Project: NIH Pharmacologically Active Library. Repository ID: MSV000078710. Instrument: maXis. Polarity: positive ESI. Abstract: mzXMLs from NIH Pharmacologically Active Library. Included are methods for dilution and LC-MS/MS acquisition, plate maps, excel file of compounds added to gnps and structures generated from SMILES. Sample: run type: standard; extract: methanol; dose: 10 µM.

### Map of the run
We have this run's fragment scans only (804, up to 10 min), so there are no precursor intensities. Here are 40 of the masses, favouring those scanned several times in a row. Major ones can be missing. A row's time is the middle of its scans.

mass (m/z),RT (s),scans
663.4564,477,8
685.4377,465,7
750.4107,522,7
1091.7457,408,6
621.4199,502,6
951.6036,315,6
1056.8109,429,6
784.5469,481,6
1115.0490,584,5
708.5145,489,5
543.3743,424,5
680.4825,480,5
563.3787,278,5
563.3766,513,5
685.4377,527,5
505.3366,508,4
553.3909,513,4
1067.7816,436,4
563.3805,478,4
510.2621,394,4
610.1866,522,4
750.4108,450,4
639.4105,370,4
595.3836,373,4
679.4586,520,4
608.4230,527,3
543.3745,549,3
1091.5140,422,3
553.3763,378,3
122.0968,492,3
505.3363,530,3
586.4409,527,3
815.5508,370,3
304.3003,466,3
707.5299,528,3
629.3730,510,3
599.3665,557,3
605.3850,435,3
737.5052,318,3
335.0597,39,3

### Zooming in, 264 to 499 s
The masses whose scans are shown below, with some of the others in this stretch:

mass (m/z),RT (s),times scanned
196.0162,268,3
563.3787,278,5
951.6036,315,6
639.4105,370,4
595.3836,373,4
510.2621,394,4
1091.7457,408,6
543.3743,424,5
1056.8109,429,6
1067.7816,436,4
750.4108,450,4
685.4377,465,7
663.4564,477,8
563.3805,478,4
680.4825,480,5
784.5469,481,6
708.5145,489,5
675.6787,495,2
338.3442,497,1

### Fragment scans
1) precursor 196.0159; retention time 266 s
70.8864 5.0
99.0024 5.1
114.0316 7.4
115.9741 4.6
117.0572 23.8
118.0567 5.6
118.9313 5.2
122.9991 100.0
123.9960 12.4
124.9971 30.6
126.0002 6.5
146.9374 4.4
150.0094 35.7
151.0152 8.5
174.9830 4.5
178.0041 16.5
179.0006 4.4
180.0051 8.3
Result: Ion C9H7ClNO2+, likely [M+H]+ of C9H6ClNO2; structure open. (p = 0.96).
Structure candidates for C9H6ClNO2 [M+H]+, most likely first: 5-Chloroindole-2-carboxylic acid, O=C(O)c1cc2cc(Cl)ccc2[nH]1: 0.45 | 4-chloro-1H-indole-2-carboxylic acid, O=C(O)c1cc2c(Cl)cccc2[nH]1: 0.10 | 7-chloro-1H-indole-2-carboxylic acid, O=C(O)c1cc2cccc(Cl)c2[nH]1: 0.10 | 6-chloro-1H-indole-2-carboxylic acid, O=C(O)c1cc2ccc(Cl)cc2[nH]1: 0.05 | none of these: 0.30

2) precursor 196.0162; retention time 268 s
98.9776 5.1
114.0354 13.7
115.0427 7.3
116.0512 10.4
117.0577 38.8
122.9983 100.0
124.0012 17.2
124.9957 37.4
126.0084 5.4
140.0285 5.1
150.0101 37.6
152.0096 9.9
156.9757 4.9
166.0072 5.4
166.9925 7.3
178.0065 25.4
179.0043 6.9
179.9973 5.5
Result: Ion C9H7ClNO2+, likely [M+H]+ of C9H6ClNO2; structure open. (p = 0.95). Likely class: Indoles and derivatives.
Structure candidates for C9H6ClNO2 [M+H]+, most likely first: 5-Chloroindole-2-carboxylic acid, O=C(O)c1cc2cc(Cl)ccc2[nH]1: 0.45 | 4-chloro-1H-indole-2-carboxylic acid, O=C(O)c1cc2c(Cl)cccc2[nH]1: 0.10 | 7-chloro-1H-indole-2-carboxylic acid, O=C(O)c1cc2cccc(Cl)c2[nH]1: 0.10 | 6-chloro-1H-indole-2-carboxylic acid, O=C(O)c1cc2ccc(Cl)cc2[nH]1: 0.05 | none of these: 0.30

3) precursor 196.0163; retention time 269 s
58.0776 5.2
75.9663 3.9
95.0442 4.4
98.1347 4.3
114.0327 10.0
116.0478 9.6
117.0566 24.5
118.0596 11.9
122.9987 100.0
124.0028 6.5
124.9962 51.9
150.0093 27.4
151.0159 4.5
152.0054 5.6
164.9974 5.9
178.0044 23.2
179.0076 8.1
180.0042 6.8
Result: Ion C9H7ClNO2+, likely [M+H]+ of C9H6ClNO2; structure open. (p = 0.97). Likely class: Indoles and derivatives.
Structure candidates for C9H6ClNO2 [M+H]+, most likely first: 5-Chloroindole-2-carboxylic acid, O=C(O)c1cc2cc(Cl)ccc2[nH]1: 0.46 | 4-chloro-1H-indole-2-carboxylic acid, O=C(O)c1cc2c(Cl)cccc2[nH]1: 0.10 | 7-chloro-1H-indole-2-carboxylic acid, O=C(O)c1cc2cccc(Cl)c2[nH]1: 0.10 | 6-chloro-1H-indole-2-carboxylic acid, O=C(O)c1cc2ccc(Cl)cc2[nH]1: 0.05 | none of these: 0.29

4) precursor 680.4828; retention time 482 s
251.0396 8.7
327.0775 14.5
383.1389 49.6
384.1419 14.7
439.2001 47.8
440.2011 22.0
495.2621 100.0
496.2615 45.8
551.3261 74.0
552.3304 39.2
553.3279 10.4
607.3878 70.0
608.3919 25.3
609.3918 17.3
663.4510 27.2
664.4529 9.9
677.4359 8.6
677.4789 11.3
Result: Composition C42H67NO4P+; not identified further. (p = 0.94) Likely class: Organic phosphoric acids and derivatives.

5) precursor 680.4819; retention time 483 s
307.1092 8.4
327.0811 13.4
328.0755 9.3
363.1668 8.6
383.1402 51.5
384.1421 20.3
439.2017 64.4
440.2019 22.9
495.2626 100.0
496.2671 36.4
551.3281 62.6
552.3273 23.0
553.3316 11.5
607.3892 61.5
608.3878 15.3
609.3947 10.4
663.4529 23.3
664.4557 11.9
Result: Composition C42H67NO4P+; not identified further. (p = 0.94) Likely class: Organic phosphoric acids and derivatives.

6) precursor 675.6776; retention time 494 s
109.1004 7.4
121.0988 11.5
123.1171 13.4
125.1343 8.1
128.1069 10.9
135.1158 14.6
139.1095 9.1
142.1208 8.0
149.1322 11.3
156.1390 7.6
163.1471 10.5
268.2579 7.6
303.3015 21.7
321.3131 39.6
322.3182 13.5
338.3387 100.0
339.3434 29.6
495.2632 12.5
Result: Composition C44H87N2O2+; not identified further. (p = 0.97)

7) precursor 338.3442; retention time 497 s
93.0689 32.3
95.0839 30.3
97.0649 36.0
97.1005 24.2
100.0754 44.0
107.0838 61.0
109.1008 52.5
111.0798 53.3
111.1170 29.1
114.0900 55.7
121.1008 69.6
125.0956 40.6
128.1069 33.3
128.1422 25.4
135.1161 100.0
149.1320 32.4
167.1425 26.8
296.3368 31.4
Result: Ion C22H44NO+, likely [M+H]+ of C22H43NO; structure open. (p = 0.93)

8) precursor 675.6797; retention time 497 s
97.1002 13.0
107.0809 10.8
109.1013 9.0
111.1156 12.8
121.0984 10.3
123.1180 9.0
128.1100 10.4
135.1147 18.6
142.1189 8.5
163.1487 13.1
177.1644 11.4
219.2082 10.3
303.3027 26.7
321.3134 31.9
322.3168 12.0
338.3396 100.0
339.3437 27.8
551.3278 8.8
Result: Comes out with scan 7, and the two masses fit one molecule, C22H43NO, as [M+H]+ there and [2M+H]+ here. That would make the ion C44H87N2O2+.

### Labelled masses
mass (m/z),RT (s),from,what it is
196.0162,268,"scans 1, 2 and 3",probably C9H6ClNO2 [M+H]+
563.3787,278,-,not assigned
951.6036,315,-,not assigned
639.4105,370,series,"likely a PEG-type polymer or detergent, in a series with steps of C2H4O"
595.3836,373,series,"likely a PEG-type polymer or detergent, in a series with steps of C2H4O"
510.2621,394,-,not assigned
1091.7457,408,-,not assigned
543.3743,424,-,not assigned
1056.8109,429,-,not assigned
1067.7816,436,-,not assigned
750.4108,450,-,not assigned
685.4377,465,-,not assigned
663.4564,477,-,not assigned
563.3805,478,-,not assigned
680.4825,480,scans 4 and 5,C42H67NO4P+
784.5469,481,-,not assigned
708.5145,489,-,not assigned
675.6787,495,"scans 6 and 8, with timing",probably [2M+H]+ of the molecule that gives 338.3442 (C22H43NO)
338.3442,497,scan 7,probably C22H43NO [M+H]+

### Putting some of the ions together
- At 497 s, 2 masses probably come from one molecule, C22H43NO: 338.3442 [M+H]+ and 675.6787 [2M+H]+.